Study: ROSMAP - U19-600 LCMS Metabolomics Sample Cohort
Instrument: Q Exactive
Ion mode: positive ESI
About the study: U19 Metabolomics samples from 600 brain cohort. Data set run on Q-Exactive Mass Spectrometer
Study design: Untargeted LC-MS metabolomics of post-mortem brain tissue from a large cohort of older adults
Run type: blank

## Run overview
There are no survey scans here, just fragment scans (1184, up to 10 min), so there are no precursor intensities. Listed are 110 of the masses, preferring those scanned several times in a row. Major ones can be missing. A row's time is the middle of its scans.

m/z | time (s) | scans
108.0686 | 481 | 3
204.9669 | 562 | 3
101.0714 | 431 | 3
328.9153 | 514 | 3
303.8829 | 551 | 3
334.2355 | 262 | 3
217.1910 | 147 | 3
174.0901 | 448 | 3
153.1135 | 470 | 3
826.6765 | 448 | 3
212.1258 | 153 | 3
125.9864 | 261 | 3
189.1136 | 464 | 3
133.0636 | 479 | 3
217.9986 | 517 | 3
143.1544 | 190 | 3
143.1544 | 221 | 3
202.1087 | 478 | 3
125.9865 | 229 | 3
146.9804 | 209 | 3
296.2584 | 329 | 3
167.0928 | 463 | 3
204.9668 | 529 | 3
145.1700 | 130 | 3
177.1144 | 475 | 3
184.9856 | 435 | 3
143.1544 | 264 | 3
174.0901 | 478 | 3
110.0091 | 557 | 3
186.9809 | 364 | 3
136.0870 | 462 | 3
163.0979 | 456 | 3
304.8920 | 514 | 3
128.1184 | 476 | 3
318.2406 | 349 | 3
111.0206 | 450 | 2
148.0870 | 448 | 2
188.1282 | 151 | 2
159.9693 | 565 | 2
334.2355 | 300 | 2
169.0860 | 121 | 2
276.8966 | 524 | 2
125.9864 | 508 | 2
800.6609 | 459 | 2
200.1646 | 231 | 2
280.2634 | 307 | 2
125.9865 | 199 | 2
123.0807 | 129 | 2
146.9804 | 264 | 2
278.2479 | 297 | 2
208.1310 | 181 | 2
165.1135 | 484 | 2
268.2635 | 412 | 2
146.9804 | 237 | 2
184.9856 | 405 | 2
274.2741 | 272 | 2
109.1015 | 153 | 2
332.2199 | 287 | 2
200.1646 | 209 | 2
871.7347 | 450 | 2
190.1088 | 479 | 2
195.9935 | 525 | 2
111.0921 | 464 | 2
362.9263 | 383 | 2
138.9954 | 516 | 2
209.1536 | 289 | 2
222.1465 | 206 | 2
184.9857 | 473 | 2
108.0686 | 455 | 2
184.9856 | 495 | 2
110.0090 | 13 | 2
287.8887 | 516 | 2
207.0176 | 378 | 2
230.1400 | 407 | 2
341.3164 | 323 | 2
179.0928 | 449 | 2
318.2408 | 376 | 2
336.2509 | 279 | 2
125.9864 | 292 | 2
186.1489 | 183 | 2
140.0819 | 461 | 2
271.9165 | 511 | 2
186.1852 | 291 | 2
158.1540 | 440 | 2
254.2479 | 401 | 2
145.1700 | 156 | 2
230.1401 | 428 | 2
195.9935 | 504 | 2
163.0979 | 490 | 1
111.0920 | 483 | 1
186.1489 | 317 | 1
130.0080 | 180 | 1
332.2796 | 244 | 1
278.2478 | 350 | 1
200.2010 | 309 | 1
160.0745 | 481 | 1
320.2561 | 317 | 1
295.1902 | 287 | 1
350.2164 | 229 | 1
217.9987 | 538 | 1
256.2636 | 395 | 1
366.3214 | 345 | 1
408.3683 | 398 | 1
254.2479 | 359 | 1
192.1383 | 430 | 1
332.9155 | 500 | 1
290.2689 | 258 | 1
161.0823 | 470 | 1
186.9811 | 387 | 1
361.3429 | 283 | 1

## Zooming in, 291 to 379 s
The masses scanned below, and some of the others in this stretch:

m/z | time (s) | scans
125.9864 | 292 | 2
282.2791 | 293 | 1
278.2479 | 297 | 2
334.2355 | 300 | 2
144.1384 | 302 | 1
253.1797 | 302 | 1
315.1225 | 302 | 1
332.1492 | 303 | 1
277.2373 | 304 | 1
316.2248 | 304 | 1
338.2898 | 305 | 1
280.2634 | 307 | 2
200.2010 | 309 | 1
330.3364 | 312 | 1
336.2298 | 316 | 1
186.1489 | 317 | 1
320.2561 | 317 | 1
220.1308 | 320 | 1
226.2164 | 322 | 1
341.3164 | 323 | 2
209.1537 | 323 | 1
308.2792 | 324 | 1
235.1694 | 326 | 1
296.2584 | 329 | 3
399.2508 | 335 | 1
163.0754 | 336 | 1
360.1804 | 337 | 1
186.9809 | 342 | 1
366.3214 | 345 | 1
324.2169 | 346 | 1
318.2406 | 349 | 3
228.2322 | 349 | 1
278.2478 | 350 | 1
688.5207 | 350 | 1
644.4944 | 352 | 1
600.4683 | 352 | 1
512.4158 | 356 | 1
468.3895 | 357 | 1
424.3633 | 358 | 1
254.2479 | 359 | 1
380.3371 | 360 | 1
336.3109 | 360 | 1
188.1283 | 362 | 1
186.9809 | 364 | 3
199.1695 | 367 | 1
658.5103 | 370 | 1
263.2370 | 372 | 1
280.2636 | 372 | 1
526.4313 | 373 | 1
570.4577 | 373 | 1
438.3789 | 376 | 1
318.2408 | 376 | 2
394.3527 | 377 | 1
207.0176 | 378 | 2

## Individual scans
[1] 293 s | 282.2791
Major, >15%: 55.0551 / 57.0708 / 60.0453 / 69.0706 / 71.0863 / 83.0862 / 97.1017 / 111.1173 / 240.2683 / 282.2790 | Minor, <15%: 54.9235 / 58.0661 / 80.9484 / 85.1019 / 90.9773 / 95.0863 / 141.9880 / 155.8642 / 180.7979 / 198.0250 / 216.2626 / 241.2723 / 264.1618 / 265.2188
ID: Ion formula C18H36NO+; adduct and structure open.
Fragment ions:
  282.2790 = C18H36NO+ precursor
  111.1173 = C8H15+
  97.1017 = C7H13+
  95.0863 = C7H11+
  85.1019 = C6H13+
  83.0862 = C6H11+
  71.0863 = C5H11+
  69.0706 = C5H9+
  60.0453 = C2H6NO+
  58.0661 = C3H8N+
  57.0708 = C4H9+
  55.0551 = C4H7+
Candidates, with the chance of each:
  N-[(E)-hexadec-2-enyl]acetamide, CCCCCCCCCCCCCC=CCNC(C)=O as [M+H]+: 0.26
  N-[(2S,3R)-3-hydroxyhexadecan-2-yl]acetamide, CCCCCCCCCCCCCC(O)C(C)NC(C)=O as [M+H-H2O]+: 0.08
  other: 0.66

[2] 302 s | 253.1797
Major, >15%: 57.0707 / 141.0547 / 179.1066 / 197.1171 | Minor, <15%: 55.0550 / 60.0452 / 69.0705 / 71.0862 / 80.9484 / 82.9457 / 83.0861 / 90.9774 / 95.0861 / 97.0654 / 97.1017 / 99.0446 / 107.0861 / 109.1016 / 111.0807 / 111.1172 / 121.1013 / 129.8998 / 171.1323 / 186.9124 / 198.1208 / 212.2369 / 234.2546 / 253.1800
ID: Likely formula C15H24O3 ([M+H]+, ion C15H25O3+).
Fragment ions:
  253.1800 = C15H25O3+ precursor
  197.1171 = C11H17O3+ (C4H8 lost)
  179.1066 = C11H15O2+ (C4H10O lost)
  141.0547 = C7H9O3+
  121.1013 = C9H13+
  111.1172 = C8H15+
  111.0807 = C7H11O+
  109.1016 = C8H13+
  107.0861 = C8H11+
  99.0446 = C5H7O2+
  97.1017 = C7H13+
  97.0654 = C6H9O+
  95.0861 = C7H11+
  83.0861 = C6H11+
  71.0862 = C5H11+
  69.0705 = C5H9+
  57.0707 = C4H9+
  55.0550 = C4H7+

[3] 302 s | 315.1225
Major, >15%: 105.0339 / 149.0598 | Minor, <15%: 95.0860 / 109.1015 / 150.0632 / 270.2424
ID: Likely Diethylene glycol dibenzoate, O=C(OCCOCCOC(=O)c1ccccc1)c1ccccc1 (C18H18O5, [M+H]+).
Fragment ions:
  149.0598 = C9H9O2+ (piece *CCOC(=O)c1ccccc1)
  105.0339 = C7H5O+ benzoyl
Candidates for C18H18O5 [M+H]+, with the chance of each:
  Diethylene glycol dibenzoate, O=C(OCCOCCOC(=O)c1ccccc1)c1ccccc1: 0.84
  other: 0.16

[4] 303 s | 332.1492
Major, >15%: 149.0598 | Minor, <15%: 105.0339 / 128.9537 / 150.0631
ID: Appears at about the same time as scan 3, and together they fit one molecule, C18H18O5, as [M+H]+ there and [M+NH4]+ here. Best structure, with high confidence: Diethylene glycol dibenzoate, O=C(OCCOCCOC(=O)c1ccccc1)c1ccccc1 (C18H18O5, [M+NH4]+). Class: Benzene and substituted derivatives.
Fragment ions:
  149.0598 = C9H9O2+ (piece *CCOC(=O)c1ccccc1)
  105.0339 = C7H5O+ benzoyl
Candidates for C18H18O5 [M+NH4]+, with the chance of each:
  Diethylene glycol dibenzoate, O=C(OCCOCCOC(=O)c1ccccc1)c1ccccc1: 0.97
  other: 0.03

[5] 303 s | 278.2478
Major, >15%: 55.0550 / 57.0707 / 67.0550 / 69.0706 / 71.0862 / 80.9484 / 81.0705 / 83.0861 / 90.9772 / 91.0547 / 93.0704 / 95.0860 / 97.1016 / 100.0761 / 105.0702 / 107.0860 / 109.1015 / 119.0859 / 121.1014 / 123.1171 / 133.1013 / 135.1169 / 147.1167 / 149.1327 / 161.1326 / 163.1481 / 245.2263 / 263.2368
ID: Tentative composition C18H32NO+.
Fragment ions:
  163.1481 = C12H19+
  161.1326 = C12H17+
  149.1327 = C11H17+
  147.1167 = C11H15+
  135.1169 = C10H15+
  133.1013 = C10H13+
  123.1171 = C9H15+
  121.1014 = C9H13+
  119.0859 = C9H11+
  109.1015 = C8H13+
  107.0860 = C8H11+
  105.0702 = C8H9+
  100.0761 = C5H10NO+
  97.1016 = C7H13+
  95.0860 = C7H11+
  93.0704 = C7H9+
  91.0547 = C7H7+
  83.0861 = C6H11+
  81.0705 = C6H9+
  71.0862 = C5H11+
  69.0706 = C5H9+
  67.0550 = C5H7+
  57.0707 = C4H9+
  55.0550 = C4H7+

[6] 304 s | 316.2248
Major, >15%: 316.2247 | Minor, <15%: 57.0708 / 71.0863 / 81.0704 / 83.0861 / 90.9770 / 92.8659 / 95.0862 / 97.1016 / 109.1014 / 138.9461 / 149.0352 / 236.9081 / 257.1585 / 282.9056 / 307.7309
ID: Ion formula C18H31NNaO2+; adduct and structure open. This ion alone may not settle the call.
Fragment ions:
  316.2247 = C18H31NNaO2+ precursor
  109.1014 = C8H13+
  97.1016 = C7H13+
  95.0862 = C7H11+
  83.0861 = C6H11+
  81.0704 = C6H9+
  71.0863 = C5H11+
  57.0708 = C4H9+

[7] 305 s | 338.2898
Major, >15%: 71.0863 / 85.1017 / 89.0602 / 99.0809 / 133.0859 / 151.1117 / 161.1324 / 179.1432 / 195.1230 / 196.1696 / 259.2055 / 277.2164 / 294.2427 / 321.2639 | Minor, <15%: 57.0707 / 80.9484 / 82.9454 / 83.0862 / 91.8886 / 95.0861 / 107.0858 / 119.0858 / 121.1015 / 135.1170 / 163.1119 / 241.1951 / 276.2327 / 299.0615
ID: Likely formula C17H36O5 ([M+NH4]+, ion C17H40NO5+). Class: Organooxygen compounds.
Fragment ions:
  321.2639 = C17H37O5+ (NH3 lost)
  195.1230 = C8H19O5+
  179.1432 = C12H19O+
  163.1119 = C11H15O+
  161.1324 = C12H17+
  151.1117 = C10H15O+
  135.1170 = C10H15+
  121.1015 = C9H13+
  119.0858 = C9H11+
  107.0858 = C8H11+
  99.0809 = C6H11O+
  95.0861 = C7H11+
  85.1017 = C6H13+
  83.0862 = C6H11+
  71.0863 = C5H11+
  57.0707 = C4H9+
Candidates for C17H36O5 [M+NH4]+, with the chance of each:
  2-[2-[2-(2-nonoxyethoxy)ethoxy]ethoxy]ethanol, CCCCCCCCCOCCOCCOCCOCCO: 0.10
  2-[2-[2-[2-(6-methyloctoxy)ethoxy]ethoxy]ethoxy]ethanol, CCC(C)CCCCCOCCOCCOCCOCCO: 0.05
  2-[2-[2-[2-(7-methyloctoxy)ethoxy]ethoxy]ethoxy]ethanol, CC(C)CCCCCCOCCOCCOCCOCCO: 0.03
  other: 0.82

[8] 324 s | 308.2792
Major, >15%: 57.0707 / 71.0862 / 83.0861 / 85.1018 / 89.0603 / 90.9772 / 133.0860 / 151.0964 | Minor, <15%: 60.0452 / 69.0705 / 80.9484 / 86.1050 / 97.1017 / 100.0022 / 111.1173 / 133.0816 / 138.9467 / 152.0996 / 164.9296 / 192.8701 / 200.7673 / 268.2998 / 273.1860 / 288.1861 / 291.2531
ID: Likely formula C16H34O4 ([M+NH4]+, ion C16H38NO4+). Class: Organooxygen compounds.
Fragment ions:
  291.2531 = C16H35O4+ (NH3 lost)
  151.0964 = C6H15O4+
  111.1173 = C8H15+
  97.1017 = C7H13+
  85.1018 = C6H13+
  83.0861 = C6H11+
  71.0862 = C5H11+
  69.0705 = C5H9+
  57.0707 = C4H9+
Candidates for C16H34O4 [M+NH4]+, with the chance of each:
  2-[2-(2-decoxyethoxy)ethoxy]ethanol, CCCCCCCCCCOCCOCCOCCO: 0.49
  2-[2-[2-(8-methylnonoxy)ethoxy]ethoxy]ethanol, CC(C)CCCCCCCOCCOCCOCCO: 0.14
  2-[2-[2-(3-methylnonoxy)ethoxy]ethoxy]ethanol, CCCCCCC(C)CCOCCOCCOCCO: 0.06
  2-[2-[2-(7-methylnonoxy)ethoxy]ethoxy]ethanol, CCC(C)CCCCCCOCCOCCOCCO: 0.04
  other: 0.27

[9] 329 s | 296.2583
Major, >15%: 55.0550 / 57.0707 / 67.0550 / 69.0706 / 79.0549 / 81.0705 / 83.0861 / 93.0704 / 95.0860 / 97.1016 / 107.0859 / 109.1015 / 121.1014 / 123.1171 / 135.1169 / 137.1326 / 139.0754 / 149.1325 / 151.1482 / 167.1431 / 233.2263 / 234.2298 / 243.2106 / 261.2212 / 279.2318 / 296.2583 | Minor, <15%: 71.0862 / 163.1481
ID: Ion formula C18H34NO2+; adduct and structure open.
Fragment ions:
  296.2583 = C18H34NO2+ precursor
  279.2318 = C18H31O2+ (NH3 lost)
  261.2212 = C18H29O+ (H2O + NH3 lost)
  243.2106 = C18H27+ (2 H2O + NH3 lost)
  233.2263 = C17H29+ (CH5NO2 lost)
  167.1431 = C11H19O+
  163.1481 = C12H19+
  151.1482 = C11H19+
  149.1325 = C11H17+
  139.0754 = C8H11O2+
  137.1326 = C10H17+
  135.1169 = C10H15+
  123.1171 = C9H15+
  121.1014 = C9H13+
  109.1015 = C8H13+
  107.0859 = C8H11+
  97.1016 = C7H13+
  95.0860 = C7H11+
  93.0704 = C7H9+
  83.0861 = C6H11+
  81.0705 = C6H9+
  79.0549 = C6H7+
  71.0862 = C5H11+
  69.0706 = C5H9+
  67.0550 = C5H7+
  57.0707 = C4H9+
  55.0550 = C4H7+

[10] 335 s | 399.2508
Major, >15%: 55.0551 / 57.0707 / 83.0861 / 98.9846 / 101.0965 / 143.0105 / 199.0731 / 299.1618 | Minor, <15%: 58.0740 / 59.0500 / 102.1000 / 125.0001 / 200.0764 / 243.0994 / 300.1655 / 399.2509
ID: Best structure, with high confidence: Tri(butoxyethyl)phosphate, CCCCOCCOP(=O)(OCCOCCCC)OCCOCCCC (C18H39O7P, [M+H]+). Class: Organic phosphoric acids and derivatives.
Fragment ions:
  399.2509 = C18H40O7P+ precursor
  299.1618 = C12H28O6P+ (piece *OP(=O)(OCCOCCCC)OCCOCCCC)
  199.0731 = C6H16O5P+
  143.0105 = C2H8O5P+
  125.0001 = C2H6O4P+
  101.0965 = C6H13O+ (piece *CCOCCCC)
  98.9846 = H4O4P+
  83.0861 = C6H11+
  59.0500 = C3H7O+
  57.0707 = C4H9+ (piece *CCCC)
  55.0551 = C4H7+
Candidates for C18H39O7P [M+H]+, with the chance of each:
  Tri(butoxyethyl)phosphate, CCCCOCCOP(=O)(OCCOCCCC)OCCOCCCC: 0.97
  other: 0.03

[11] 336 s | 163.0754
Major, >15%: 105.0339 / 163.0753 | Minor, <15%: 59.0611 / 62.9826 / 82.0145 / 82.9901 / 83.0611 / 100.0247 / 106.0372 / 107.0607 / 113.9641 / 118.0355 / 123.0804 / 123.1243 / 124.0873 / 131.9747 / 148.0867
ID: Ion formula C10H11O2+; adduct and structure open.
Fragment ions:
  163.0753 = C10H11O2+ precursor
  105.0339 = C7H5O+ (C3H6O lost)
Candidates, with the chance of each:
  Benzoylacetone, CC(=O)CC(=O)c1ccccc1 as [M+H]+: 0.41
  Allyl benzoate, C=CCOC(=O)c1ccccc1 as [M+H]+: 0.06
  3-hydroxypropyl benzoate, O=C(OCCCO)c1ccccc1 as [M+H-H2O]+: 0.03
  other: 0.50

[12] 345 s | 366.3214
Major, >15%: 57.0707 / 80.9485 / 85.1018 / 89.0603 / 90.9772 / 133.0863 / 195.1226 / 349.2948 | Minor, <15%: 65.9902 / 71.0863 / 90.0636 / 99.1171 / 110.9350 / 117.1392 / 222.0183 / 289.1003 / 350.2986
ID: Likely formula C19H40O5 ([M+NH4]+, ion C19H44NO5+). Class: Organooxygen compounds.
Fragment ions:
  349.2948 = C19H41O5+ (NH3 lost)
  195.1226 = C8H19O5+
  99.1171 = C7H15+
  85.1018 = C6H13+
  71.0863 = C5H11+
  57.0707 = C4H9+
Candidates for C19H40O5 [M+NH4]+, with the chance of each:
  2-[2-[2-(2-undecoxyethoxy)ethoxy]ethoxy]ethanol, CCCCCCCCCCCOCCOCCOCCOCCO: 0.50
  2-[2-[2-[2-(9-methyldecoxy)ethoxy]ethoxy]ethoxy]ethanol, CC(C)CCCCCCCCOCCOCCOCCOCCO: 0.04
  other: 0.46

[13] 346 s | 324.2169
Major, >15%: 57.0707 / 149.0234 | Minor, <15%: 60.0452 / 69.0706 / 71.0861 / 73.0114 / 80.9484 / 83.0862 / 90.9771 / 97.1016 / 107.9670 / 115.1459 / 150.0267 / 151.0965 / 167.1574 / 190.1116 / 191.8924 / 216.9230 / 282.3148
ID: Likely formula C18H26O4 ([M+NH4]+, ion C18H30NO4+). Class: Benzene and substituted derivatives.
Fragment ions:
  151.0965 = C6H15O4+
  149.0234 = C8H5O3+
  97.1016 = C7H13+
  83.0862 = C6H11+
  71.0861 = C5H11+
  69.0706 = C5H9+
  57.0707 = C4H9+
Candidates for C18H26O4 [M+NH4]+, with the chance of each:
  Dipentyl phthalate, CCCCCOC(=O)c1ccccc1C(=O)OCCCCC: 0.14
  Monoisodecyl phthalate, CC(C)CCCCCCCOC(=O)c1ccccc1C(=O)O: 0.03
  other: 0.83

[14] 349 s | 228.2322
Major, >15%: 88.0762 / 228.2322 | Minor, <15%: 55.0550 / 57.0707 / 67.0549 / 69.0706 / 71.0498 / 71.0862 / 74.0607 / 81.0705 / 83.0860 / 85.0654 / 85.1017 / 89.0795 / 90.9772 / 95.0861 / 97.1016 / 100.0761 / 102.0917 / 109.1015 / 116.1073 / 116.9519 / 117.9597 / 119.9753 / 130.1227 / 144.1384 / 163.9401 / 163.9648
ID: [M+H]+ of C14H29NO: Tetradecanamide, CCCCCCCCCCCCCC(N)=O, or an isomer much like it. Class: Fatty Acyls.
Fragment ions:
  228.2322 = C14H30NO+ precursor
  144.1384 = C8H18NO+ (C6H12 lost)
  130.1227 = C7H16NO+ (C7H14 lost)
  116.1073 = C6H14NO+
  109.1015 = C8H13+
  102.0917 = C5H12NO+
  100.0761 = C5H10NO+
  97.1016 = C7H13+
  95.0861 = C7H11+
  88.0762 = C4H10NO+
  85.1017 = C6H13+
  85.0654 = C5H9O+
  83.0860 = C6H11+
  81.0705 = C6H9+
  74.0607 = C3H8NO+
  71.0862 = C5H11+
  71.0498 = C4H7O+
  69.0706 = C5H9+
  67.0549 = C5H7+
  57.0707 = C4H9+
  55.0550 = C4H7+

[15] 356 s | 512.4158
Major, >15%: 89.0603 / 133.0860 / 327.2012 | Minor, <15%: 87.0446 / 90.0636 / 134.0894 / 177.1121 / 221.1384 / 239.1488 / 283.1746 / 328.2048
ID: Likely formula C26H54O8 ([M+NH4]+, ion C26H58NO8+). Class: Organooxygen compounds.
Fragment ions:
  327.2012 = C14H31O8+
  177.1121 = C8H17O4+
  133.0860 = C6H13O3+
  89.0603 = C4H9O2+

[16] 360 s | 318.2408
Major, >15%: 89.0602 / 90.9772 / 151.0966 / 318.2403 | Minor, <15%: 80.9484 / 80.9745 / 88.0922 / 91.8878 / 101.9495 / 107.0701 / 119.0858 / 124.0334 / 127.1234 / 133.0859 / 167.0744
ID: Ion formula C18H33NNaO2+; adduct and structure open. This ion alone may not settle the call.
Fragment ions:
  318.2403 = C18H33NNaO2+ precursor
  119.0858 = C9H11+

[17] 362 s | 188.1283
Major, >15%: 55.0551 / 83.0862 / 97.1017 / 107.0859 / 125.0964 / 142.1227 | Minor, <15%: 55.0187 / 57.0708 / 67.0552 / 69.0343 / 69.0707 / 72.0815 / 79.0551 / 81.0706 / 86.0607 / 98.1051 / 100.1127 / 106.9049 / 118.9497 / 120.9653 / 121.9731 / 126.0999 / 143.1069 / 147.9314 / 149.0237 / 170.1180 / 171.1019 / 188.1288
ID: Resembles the [M+H]+ spectrum of Azelaic acid (O=C(O)CCCCCCCC(=O)O, m/z 189.1121); the precursor differs by +HN -O. Likely C9H17NO3, observed as [M+H]+. Most simply O replaced by NH (such as acid to amide), position undetermined. The formula is firmer than the structure.
Fragment ions:
  188.1288 = C9H18NO3+ precursor
  171.1019 = C9H15O3+ (NH3 lost)
  170.1180 = C9H16NO2+ (H2O lost)
  143.1069 = C8H15O2+ (CH3NO lost)
  142.1227 = C8H16NO+ (CH2O2 lost)
  125.0964 = C8H13O+ (CH5NO2 lost)
  107.0859 = C8H11+
  100.1127 = C6H14N+ (C3H4O3 lost)
  97.1017 = C7H13+ (C2H5NO3 lost)
  86.0607 = C4H8NO+
  83.0862 = C6H11+
  81.0706 = C6H9+
  79.0551 = C6H7+
  69.0707 = C5H9+
  69.0343 = C4H5O+
  67.0552 = C5H7+
  55.0551 = C4H7+
  55.0187 = C3H3O+

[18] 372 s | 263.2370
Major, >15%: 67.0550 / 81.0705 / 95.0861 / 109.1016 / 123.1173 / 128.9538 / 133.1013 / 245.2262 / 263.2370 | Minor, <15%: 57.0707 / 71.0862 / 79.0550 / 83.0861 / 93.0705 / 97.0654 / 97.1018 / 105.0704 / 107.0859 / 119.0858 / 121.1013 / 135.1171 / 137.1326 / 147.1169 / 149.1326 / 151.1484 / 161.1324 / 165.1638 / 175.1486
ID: Ion formula C18H31O+; adduct and structure open. Class: Fatty Acyls.
Fragment ions:
  263.2370 = C18H31O+ precursor
  245.2262 = C18H29+ (H2O lost)
  175.1486 = C13H19+ (C5H12O lost)
  165.1638 = C12H21+ (C6H10O lost)
  161.1324 = C12H17+
  151.1484 = C11H19+
  149.1326 = C11H17+
  147.1169 = C11H15+
  137.1326 = C10H17+
  135.1171 = C10H15+
  133.1013 = C10H13+
  123.1173 = C9H15+
  121.1013 = C9H13+
  119.0858 = C9H11+
  109.1016 = C8H13+
  107.0859 = C8H11+
  105.0704 = C8H9+
  97.1018 = C7H13+
  97.0654 = C6H9O+
  95.0861 = C7H11+
  93.0705 = C7H9+
  83.0861 = C6H11+
  81.0705 = C6H9+
  79.0550 = C6H7+
  71.0862 = C5H11+
  67.0550 = C5H7+
  57.0707 = C4H9+

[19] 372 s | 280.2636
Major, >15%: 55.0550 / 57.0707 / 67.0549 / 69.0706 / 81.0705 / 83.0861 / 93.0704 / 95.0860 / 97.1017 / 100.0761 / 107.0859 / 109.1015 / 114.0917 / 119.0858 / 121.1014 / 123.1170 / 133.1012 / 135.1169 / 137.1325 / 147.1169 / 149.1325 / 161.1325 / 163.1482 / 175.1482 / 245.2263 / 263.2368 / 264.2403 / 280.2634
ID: A weak lead: FA 18:2 amide, C18H33NO, [M+H]+.
Fragment ions:
  280.2634 = C18H34NO+ precursor
  263.2368 = C18H31O+ (NH3 lost)
  245.2263 = C18H29+ (H2O + NH3 lost)
  163.1482 = C12H19+
  149.1325 = C11H17+
  147.1169 = C11H15+
  137.1325 = C10H17+
  135.1169 = C10H15+
  133.1012 = C10H13+
  123.1170 = C9H15+
  121.1014 = C9H13+
  119.0858 = C9H11+
  114.0917 = C6H12NO+
  109.1015 = C8H13+
  107.0859 = C8H11+
  100.0761 = C5H10NO+
  97.1017 = C7H13+
  95.0860 = C7H11+
  93.0704 = C7H9+
  83.0861 = C6H11+
  81.0705 = C6H9+
  69.0706 = C5H9+
  67.0549 = C5H7+
  57.0707 = C4H9+
  55.0550 = C4H7+

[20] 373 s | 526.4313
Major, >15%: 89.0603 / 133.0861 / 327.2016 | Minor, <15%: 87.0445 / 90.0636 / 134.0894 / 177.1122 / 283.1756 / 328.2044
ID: Likely formula C27H56O8 ([M+NH4]+, ion C27H60NO8+). Class: Organooxygen compounds.
Fragment ions:
  327.2016 = C14H31O8+
Candidates for C27H56O8 [M+NH4]+, with the chance of each:
  CCCCCCCCCCCCCOCCOCCOCCOCCOCCOCCOCCO: 0.18
  CCCCCCCCCCCC(C)OCCOCCOCCOCCOCCOCCOCCO (in silico): 0.06
  other: 0.76

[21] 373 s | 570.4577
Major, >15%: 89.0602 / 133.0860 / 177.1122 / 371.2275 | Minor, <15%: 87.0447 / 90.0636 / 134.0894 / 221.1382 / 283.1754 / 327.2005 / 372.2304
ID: Likely formula C29H60O9 ([M+NH4]+, ion C29H64NO9+). Class: Organooxygen compounds.
Fragment ions:
  371.2275 = C16H35O9+
  177.1122 = C8H17O4+
  133.0860 = C6H13O3+
  89.0602 = C4H9O2+
  87.0447 = C4H7O2+
Candidates for C29H60O9 [M+NH4]+, with the chance of each:
  CCCCCCCCCCCC(C)OCCOCCOCCOCCOCCOCCOCCOCCO: 0.26
  CCCCCCCCCCCCCOCCOCCOCCOCCOCCOCCOCCOCCO: 0.14
  CCCCCCCCCCC(CC)OCCOCCOCCOCCOCCOCCOCCOCCO (in silico): 0.04
  CCCCCCC(CCCCCC)OCCOCCOCCOCCOCCOCCOCCOCCO (in silico): 0.03
  other: 0.53

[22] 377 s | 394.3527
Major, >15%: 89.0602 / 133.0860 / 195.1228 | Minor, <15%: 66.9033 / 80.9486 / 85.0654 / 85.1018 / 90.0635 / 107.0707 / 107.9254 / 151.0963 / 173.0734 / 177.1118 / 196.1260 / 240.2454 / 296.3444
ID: Likely formula C21H44O5 ([M+NH4]+, ion C21H48NO5+). Class: Organooxygen compounds.
Fragment ions:
  195.1228 = C8H19O5+
  151.0963 = C6H15O4+
  107.0707 = C4H11O3+
  85.1018 = C6H13+
  85.0654 = C5H9O+
Candidates for C21H44O5 [M+NH4]+, with the chance of each:
  2-[2-[2-(2-tridecoxyethoxy)ethoxy]ethoxy]ethanol, CCCCCCCCCCCCCOCCOCCOCCOCCO: 0.13
  2-[2-[2-(2-tridecan-7-yloxyethoxy)ethoxy]ethoxy]ethanol, CCCCCCC(CCCCCC)OCCOCCOCCOCCO: 0.06
  CCCCCCCCCCCC(C)OCCOCCOCCOCCO (in silico): 0.04
  other: 0.77

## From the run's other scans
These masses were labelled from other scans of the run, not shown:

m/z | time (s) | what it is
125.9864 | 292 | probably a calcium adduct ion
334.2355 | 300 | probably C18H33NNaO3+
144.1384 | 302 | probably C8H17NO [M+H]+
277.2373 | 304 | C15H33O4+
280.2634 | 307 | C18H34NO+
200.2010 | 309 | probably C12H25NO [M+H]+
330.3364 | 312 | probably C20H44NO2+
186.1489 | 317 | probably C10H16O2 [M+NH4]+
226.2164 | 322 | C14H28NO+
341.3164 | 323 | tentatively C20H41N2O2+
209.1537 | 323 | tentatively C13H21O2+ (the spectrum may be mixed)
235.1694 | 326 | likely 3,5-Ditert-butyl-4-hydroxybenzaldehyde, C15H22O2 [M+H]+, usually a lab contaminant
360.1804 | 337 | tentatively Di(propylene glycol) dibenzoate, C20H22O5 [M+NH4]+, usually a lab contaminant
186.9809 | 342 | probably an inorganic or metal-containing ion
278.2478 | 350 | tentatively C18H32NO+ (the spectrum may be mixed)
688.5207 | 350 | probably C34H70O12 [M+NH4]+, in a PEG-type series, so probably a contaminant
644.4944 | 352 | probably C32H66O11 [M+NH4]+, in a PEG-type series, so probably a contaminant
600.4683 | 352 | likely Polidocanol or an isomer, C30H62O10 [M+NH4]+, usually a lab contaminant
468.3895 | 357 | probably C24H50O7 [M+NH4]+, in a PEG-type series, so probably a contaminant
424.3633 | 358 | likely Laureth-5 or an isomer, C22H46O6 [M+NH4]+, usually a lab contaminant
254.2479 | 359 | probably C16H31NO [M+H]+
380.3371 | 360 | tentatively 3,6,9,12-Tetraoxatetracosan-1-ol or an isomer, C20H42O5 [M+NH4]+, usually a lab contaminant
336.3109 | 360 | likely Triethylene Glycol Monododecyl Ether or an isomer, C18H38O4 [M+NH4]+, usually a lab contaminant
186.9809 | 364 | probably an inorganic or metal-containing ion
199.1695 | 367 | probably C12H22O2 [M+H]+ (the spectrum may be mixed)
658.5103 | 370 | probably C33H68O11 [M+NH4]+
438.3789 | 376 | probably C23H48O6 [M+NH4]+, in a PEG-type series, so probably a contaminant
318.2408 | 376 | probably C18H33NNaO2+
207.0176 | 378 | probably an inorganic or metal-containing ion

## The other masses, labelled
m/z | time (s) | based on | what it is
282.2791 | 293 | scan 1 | C18H36NO+
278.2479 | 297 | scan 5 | tentatively C18H32NO+
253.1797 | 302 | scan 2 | probably C15H24O3 [M+H]+
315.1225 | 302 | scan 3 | likely Diethylene glycol dibenzoate, C18H18O5 [M+H]+, usually a lab contaminant
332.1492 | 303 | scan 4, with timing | probably [M+NH4]+ of the molecule that gives 315.1225 (likely Diethylene glycol dibenzoate), usually a lab contaminant
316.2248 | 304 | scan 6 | probably C18H31NNaO2+
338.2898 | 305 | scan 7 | probably C17H36O5 [M+NH4]+
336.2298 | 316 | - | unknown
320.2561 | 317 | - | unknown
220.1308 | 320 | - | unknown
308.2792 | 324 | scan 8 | probably C16H34O4 [M+NH4]+
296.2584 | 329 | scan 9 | C18H34NO2+
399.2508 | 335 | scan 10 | Tri(butoxyethyl)phosphate, C18H39O7P [M+H]+, usually a lab contaminant
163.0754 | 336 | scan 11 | C10H11O2+
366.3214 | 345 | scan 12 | probably C19H40O5 [M+NH4]+
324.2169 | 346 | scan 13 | probably C18H26O4 [M+NH4]+
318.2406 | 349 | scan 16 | probably C18H33NNaO2+
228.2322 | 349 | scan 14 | Tetradecanamide or an isomer, C14H29NO [M+H]+, usually a lab contaminant
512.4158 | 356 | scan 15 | probably C26H54O8 [M+NH4]+, in a PEG-type series, so probably a contaminant
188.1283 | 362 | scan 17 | probably C9H17NO3 [M+H]+
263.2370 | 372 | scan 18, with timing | probably [M+H-NH3]+ of the molecule that gives 280.2636 (tentatively FA 18:2 amide)
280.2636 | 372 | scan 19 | tentatively FA 18:2 amide, C18H33NO [M+H]+
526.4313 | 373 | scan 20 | probably C27H56O8 [M+NH4]+, in a PEG-type series, so probably a contaminant
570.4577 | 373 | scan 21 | probably C29H60O9 [M+NH4]+, in a PEG-type series, so probably a contaminant
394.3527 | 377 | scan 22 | probably C21H44O5 [M+NH4]+, in a PEG-type series, so probably a contaminant

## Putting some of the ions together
- At 302 s, 2 masses probably come from one molecule, likely Diethylene glycol dibenzoate (C18H18O5), usually a lab contaminant: 315.1225 [M+H]+ and 332.1492 [M+NH4]+.
- At 372 s, 2 masses probably come from one molecule, tentatively FA 18:2 amide (C18H33NO): 280.2636 [M+H]+ and 263.2370 [M+H-NH3]+.